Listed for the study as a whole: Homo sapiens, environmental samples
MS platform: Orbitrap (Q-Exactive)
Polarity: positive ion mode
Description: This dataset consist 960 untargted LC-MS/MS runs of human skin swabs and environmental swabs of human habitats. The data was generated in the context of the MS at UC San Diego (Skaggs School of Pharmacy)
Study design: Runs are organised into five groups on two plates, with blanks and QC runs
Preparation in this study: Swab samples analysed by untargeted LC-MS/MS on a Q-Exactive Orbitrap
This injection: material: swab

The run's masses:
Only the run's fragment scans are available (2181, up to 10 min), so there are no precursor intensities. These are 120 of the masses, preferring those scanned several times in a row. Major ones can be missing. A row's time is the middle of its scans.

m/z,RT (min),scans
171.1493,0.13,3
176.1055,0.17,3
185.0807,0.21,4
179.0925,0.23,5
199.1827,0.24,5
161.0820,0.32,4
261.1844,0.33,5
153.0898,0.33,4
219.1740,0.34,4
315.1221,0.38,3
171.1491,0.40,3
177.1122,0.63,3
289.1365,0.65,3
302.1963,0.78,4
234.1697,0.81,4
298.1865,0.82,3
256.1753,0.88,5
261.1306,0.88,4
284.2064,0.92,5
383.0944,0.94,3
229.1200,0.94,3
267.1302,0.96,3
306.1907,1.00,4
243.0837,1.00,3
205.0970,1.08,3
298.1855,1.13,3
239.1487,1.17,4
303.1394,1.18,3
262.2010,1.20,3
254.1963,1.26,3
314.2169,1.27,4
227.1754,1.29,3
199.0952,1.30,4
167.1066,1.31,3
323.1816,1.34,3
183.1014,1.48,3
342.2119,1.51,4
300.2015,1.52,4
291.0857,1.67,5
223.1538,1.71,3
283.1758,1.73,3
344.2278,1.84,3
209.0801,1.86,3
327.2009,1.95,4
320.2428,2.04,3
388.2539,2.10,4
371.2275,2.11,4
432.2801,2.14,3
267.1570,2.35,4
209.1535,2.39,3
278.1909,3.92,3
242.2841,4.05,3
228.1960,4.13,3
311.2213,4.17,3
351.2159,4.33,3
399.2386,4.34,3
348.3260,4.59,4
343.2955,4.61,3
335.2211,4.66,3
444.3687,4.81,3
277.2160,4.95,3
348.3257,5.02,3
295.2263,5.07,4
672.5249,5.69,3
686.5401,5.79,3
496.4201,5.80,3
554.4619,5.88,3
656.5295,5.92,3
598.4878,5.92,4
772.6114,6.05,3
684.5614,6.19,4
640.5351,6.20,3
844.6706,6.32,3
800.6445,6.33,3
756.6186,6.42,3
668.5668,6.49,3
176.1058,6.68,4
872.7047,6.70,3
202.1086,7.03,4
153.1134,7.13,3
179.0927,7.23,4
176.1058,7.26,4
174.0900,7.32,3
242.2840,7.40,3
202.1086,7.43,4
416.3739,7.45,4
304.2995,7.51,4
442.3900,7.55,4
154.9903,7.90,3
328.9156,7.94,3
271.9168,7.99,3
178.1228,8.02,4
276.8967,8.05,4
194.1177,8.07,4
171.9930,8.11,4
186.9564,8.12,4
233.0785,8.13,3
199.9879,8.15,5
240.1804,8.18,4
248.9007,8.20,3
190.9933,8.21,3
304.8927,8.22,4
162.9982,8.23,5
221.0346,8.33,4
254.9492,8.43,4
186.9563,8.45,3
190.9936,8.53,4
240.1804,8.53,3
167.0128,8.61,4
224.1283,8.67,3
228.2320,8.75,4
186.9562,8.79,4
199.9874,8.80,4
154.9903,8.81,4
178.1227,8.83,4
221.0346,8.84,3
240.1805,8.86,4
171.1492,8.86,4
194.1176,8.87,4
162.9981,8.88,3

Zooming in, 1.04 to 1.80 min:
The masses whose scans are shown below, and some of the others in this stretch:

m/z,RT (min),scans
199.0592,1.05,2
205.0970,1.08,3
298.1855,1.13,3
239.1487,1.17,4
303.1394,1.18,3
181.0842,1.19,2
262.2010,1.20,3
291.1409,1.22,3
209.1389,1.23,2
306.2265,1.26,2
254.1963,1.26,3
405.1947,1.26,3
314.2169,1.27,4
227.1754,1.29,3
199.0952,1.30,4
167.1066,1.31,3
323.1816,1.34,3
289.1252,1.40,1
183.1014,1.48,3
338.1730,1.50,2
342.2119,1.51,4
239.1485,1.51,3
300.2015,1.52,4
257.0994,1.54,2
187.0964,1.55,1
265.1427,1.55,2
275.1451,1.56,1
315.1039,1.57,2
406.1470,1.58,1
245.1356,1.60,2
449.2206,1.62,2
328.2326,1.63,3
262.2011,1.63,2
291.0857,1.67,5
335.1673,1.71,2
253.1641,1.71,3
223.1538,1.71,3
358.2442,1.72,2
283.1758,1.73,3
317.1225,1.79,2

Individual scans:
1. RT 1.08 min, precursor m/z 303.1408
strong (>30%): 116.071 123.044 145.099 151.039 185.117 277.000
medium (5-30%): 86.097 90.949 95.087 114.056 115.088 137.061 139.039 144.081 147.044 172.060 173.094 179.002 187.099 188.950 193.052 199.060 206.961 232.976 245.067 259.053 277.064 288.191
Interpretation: Fragments with one fitting formula: 144.081 C10H10N+, 86.097 C5H12N+. Commonly read as 86.097 (leucine or isoleucine immonium), though other structures fit.

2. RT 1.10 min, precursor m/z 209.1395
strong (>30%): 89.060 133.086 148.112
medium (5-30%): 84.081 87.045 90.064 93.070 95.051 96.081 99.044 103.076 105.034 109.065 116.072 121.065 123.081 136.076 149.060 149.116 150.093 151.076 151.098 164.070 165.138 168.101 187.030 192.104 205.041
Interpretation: Likely formula C9H20O5 ([M+H]+, ion C9H21O5+). Much of the strong signal is not assigned to this ion.

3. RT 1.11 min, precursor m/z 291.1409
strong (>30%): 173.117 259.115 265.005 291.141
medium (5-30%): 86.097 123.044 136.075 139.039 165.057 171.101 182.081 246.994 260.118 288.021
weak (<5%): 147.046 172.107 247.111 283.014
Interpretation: Reads as calcium adduct ion (CaC11H27N2O2S+).

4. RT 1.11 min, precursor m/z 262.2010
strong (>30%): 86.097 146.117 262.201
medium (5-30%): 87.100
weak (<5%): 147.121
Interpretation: Likely formula C13H27NO4 ([M+H]+, ion C13H28NO4+).
Assigned peaks: m/z 86.097 C5H12N+ | m/z 146.117 C7H16NO2+ | m/z 262.201 precursor

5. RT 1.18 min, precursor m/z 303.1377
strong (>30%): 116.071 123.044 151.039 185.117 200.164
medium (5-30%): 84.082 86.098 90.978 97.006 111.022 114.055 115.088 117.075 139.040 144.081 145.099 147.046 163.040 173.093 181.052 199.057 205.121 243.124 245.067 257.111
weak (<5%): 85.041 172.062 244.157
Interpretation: Fragments with one fitting formula: 144.081 C10H10N+, 116.071 C5H10NO2+, 114.055 C5H8NO2+.

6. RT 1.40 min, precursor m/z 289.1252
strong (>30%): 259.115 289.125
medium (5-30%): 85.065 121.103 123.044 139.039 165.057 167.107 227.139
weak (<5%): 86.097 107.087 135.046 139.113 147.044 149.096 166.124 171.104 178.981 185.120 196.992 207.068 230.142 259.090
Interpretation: Losses from the precursor: CH2O to 259.115. Fragments with one fitting formula: 149.096 C10H13O+, 86.097 C5H12N+, 85.065 C5H9O+.

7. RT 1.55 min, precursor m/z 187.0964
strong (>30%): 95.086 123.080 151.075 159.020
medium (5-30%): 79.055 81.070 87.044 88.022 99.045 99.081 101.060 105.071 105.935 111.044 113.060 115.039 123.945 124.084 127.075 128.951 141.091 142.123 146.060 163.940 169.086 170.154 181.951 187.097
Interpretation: Likely formula C9H14O4 ([M+H]+, ion C9H15O4+).
Assigned peaks: m/z 79.055 C6H7+ | m/z 81.070 C6H9+ | m/z 87.044 C4H7O2+ | m/z 95.086 C7H11+ loss of C2H4O4 | m/z 99.045 C5H7O2+ loss of C4H8O2 | m/z 99.081 C6H11O+ loss of C3H4O3 | m/z 101.060 C5H9O2+ loss of C4H6O2 | m/z 111.044 C6H7O2+ loss of C3H8O2 | m/z 113.060 C6H9O2+ loss of C3H6O2 | m/z 115.039 C5H7O3+ loss of C4H8O | m/z 123.080 C8H11O+ loss of CH2O2 + H2O | m/z 127.075 C7H11O2+ loss of C2H4O2 | m/z 141.091 C8H13O2+ loss of CH2O2 | m/z 151.075 C9H11O2+ loss of 2 H2O | m/z 169.086 C9H13O3+ loss of H2O | m/z 187.097 precursor

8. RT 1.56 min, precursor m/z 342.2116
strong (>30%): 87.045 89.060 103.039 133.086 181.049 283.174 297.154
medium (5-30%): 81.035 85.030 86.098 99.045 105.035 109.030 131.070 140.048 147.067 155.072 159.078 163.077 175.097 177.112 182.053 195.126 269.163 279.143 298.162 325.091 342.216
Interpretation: Ion formula probably C14H32NO8+.
Assigned peaks: m/z 87.045 C4H7O2+ | m/z 89.060 C4H9O2+ | m/z 103.039 C4H7O3+ | m/z 131.070 C6H11O3+ | m/z 175.097 C8H15O4+ | m/z 177.112 C8H17O4+ | m/z 181.049 C9H9O4+ | m/z 279.143 C12H23O7+ | m/z 283.174 C12H27O7+ loss of C2H5NO | m/z 297.154 C12H25O8+ loss of C2H7N | m/z 342.216 precursor

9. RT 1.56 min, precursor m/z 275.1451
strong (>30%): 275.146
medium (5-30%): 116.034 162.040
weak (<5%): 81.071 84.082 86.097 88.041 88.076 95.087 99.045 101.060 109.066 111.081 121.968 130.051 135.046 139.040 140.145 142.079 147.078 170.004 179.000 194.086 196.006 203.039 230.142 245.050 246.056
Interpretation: Fragments with one fitting formula: 88.076 C4H10NO+, 81.071 C6H9+.

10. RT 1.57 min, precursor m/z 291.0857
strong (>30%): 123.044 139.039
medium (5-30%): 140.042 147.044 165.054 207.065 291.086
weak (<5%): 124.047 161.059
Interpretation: [M+H]+ of epicatechin (C15H14O6); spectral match. Oc1cc(O)c2c(c1)OC(c1ccc(O)c(O)c1)C(O)C2 Could also be 3`,4,4`,5,7-Pentahydroxyflavan (Oc1cc(O)c2c(c1)OC(c1ccc(O)c(O)c1)CC2O). (Phenylpropanoids and polyketides / Flavonoids).
Assigned peaks: m/z 123.044 C7H7O2+ | m/z 139.039 C7H7O3+ | m/z 147.044 C9H7O2+ | m/z 161.059 C10H9O2+ | m/z 165.054 C9H9O3+ | m/z 207.065 C11H11O4+ loss of C4H4O2 | m/z 291.086 precursor

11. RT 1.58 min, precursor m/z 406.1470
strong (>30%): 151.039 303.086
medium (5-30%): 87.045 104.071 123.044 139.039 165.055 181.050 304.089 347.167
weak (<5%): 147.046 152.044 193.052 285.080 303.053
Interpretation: Likely formula C20H23NO8 ([M+H]+, ion C20H24NO8+).
Ranked candidates for C20H23NO8 [M+H]+: 0.14 O=C(O)CCCNCc1c(O)cc(O)c2c1OC(c1ccc(O)c(O)c1)C(O)C2 (in silico) | 0.86 not listed
Assigned peaks: m/z 87.045 C4H7O2+ | m/z 104.071 C4H10NO2+ | m/z 123.044 C7H7O2+ | m/z 139.039 C7H7O3+ | m/z 151.039 C8H7O3+ | m/z 165.055 C9H9O3+ | m/z 181.050 C9H9O4+ | m/z 303.086 C16H15O6+

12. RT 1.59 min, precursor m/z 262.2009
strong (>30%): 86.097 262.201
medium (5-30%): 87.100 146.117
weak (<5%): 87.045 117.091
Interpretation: Likely formula C13H27NO4 ([M+H]+, ion C13H28NO4+).
Assigned peaks: m/z 86.097 C5H12N+ | m/z 87.045 C4H7O2+ | m/z 117.091 C6H13O2+ | m/z 146.117 C7H16NO2+ | m/z 262.201 precursor

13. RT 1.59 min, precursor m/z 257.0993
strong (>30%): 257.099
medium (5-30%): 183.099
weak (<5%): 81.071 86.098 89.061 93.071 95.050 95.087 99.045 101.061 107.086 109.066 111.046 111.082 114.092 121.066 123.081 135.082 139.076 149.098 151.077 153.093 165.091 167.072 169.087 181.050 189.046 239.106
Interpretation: Losses from the precursor: C2H2O3 to 183.099. Fragments with one fitting formula: 107.086 C8H11+, 89.061 C4H9O2+. Commonly read as 89.061 (polyethylene glycol unit), though other structures fit.

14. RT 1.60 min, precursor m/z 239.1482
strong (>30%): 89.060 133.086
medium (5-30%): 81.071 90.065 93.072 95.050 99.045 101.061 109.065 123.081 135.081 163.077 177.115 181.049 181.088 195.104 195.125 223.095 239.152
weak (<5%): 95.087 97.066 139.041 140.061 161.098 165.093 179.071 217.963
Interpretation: Tentatively pentaethylene glycol, OCCOCCOCCOCCOCCO or a related isomer (C10H22O6, [M+H]+). A better scan would help confirm this.
Ranked candidates for C10H22O6 [M+H]+: 0.38 pentaethylene glycol, OCCOCCOCCOCCOCCO | 0.62 not listed
Assigned peaks: m/z 89.060 C4H9O2+ | m/z 95.050 C6H7O+ | m/z 99.045 C5H7O2+ | m/z 109.065 C7H9O+ | m/z 123.081 C8H11O+ | m/z 135.081 C9H11O+ | m/z 239.152 precursor

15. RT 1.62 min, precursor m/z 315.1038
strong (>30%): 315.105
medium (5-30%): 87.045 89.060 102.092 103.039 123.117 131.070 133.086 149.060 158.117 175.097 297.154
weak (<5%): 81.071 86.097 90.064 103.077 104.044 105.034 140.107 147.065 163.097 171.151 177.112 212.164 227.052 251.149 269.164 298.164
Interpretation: Ion formula probably C12H20NaO8+. The call may need more than this one scan.
Assigned peaks: m/z 87.045 C4H7O2+ | m/z 89.060 C4H9O2+ | m/z 103.039 C4H7O3+ | m/z 105.034 C7H5O+ | m/z 123.117 C9H15+ | m/z 131.070 C6H11O3+ | m/z 147.065 C6H11O4+ | m/z 149.060 C9H9O2+ | m/z 163.097 C7H15O4+ | m/z 175.097 C8H15O4+ | m/z 177.112 C8H17O4+ | m/z 227.052 C8H12NaO6+ loss of C4H8O2 | m/z 315.105 precursor

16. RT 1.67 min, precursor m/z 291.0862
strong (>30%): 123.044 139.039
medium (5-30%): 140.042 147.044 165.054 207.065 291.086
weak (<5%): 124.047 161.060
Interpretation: Level 2: epicatechin | C15H14O6 | [M+H]+ | Oc1cc(O)c2c(c1)OC(c1ccc(O)c(O)c1)C(O)C2 The spectrum does not separate it from 3`,4,4`,5,7-Pentahydroxyflavan (Oc1cc(O)c2c(c1)OC(c1ccc(O)c(O)c1)CC2O).
Assigned peaks: m/z 123.044 C7H7O2+ | m/z 139.039 C7H7O3+ | m/z 147.044 C9H7O2+ | m/z 161.060 C10H9O2+ | m/z 165.054 C9H9O3+ | m/z 207.065 C11H11O4+ loss of C4H4O2 | m/z 291.086 precursor

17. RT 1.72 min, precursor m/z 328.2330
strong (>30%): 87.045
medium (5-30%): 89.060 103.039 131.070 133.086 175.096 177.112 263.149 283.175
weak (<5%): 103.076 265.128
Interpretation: Likely formula C14H30O7 ([M+NH4]+, ion C14H34NO7+). Likely class: Organooxygen compounds.
Assigned peaks: m/z 87.045 C4H7O2+ | m/z 89.060 C4H9O2+ | m/z 103.039 C4H7O3+ | m/z 103.076 C5H11O2+ | m/z 131.070 C6H11O3+ | m/z 175.096 C8H15O4+ | m/z 177.112 C8H17O4+ | m/z 283.175 C12H27O7+ loss of C2H7N

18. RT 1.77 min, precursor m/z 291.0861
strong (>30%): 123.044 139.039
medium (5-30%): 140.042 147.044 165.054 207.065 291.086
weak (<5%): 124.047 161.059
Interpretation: Putatively epicatechin (C15H14O6, [M+H]+): Oc1cc(O)c2c(c1)OC(c1ccc(O)c(O)c1)C(O)C2 Could also be 3`,4,4`,5,7-Pentahydroxyflavan (Oc1cc(O)c2c(c1)OC(c1ccc(O)c(O)c1)CC2O).
Assigned peaks: m/z 123.044 C7H7O2+ | m/z 139.039 C7H7O3+ | m/z 147.044 C9H7O2+ | m/z 161.059 C10H9O2+ | m/z 165.054 C9H9O3+ | m/z 207.065 C11H11O4+ loss of C4H4O2 | m/z 291.086 precursor

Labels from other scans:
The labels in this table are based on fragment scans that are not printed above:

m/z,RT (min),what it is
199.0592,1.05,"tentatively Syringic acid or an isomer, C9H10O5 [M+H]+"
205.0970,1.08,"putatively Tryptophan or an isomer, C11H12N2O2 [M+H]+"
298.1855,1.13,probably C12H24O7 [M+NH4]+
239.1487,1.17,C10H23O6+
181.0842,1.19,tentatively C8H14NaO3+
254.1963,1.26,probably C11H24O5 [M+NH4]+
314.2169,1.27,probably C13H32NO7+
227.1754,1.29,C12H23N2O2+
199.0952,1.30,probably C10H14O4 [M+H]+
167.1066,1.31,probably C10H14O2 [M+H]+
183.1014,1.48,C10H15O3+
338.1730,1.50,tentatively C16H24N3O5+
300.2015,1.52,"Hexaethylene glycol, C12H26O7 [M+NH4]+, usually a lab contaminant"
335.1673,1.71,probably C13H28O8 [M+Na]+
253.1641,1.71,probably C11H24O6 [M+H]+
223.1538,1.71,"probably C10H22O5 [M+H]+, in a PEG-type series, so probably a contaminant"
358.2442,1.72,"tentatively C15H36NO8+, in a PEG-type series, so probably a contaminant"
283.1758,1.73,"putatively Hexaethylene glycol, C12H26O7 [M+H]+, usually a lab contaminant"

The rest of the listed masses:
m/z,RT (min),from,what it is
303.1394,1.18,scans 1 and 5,not assigned
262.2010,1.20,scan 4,probably C13H27NO4 [M+H]+
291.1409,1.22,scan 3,probably a calcium adduct ion
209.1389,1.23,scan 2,probably C9H20O5 [M+H]+ (the spectrum may be mixed)
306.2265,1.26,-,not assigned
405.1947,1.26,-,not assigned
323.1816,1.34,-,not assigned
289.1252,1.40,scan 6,not assigned
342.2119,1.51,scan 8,tentatively C14H32NO8+
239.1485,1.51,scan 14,"tentatively pentaethylene glycol or an isomer, C10H22O6 [M+H]+, usually a lab contaminant"
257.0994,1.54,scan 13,not assigned
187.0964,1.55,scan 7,probably C9H14O4 [M+H]+
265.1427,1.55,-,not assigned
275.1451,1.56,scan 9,not assigned
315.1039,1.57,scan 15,tentatively C12H20NaO8+
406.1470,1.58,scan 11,probably C20H23NO8 [M+H]+
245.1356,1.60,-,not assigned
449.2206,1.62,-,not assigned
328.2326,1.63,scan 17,"probably C14H30O7 [M+NH4]+, in a PEG-type series, so probably a contaminant"
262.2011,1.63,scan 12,probably C13H27NO4 [M+H]+
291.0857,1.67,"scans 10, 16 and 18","putatively epicatechin or an isomer, C15H14O6 [M+H]+"
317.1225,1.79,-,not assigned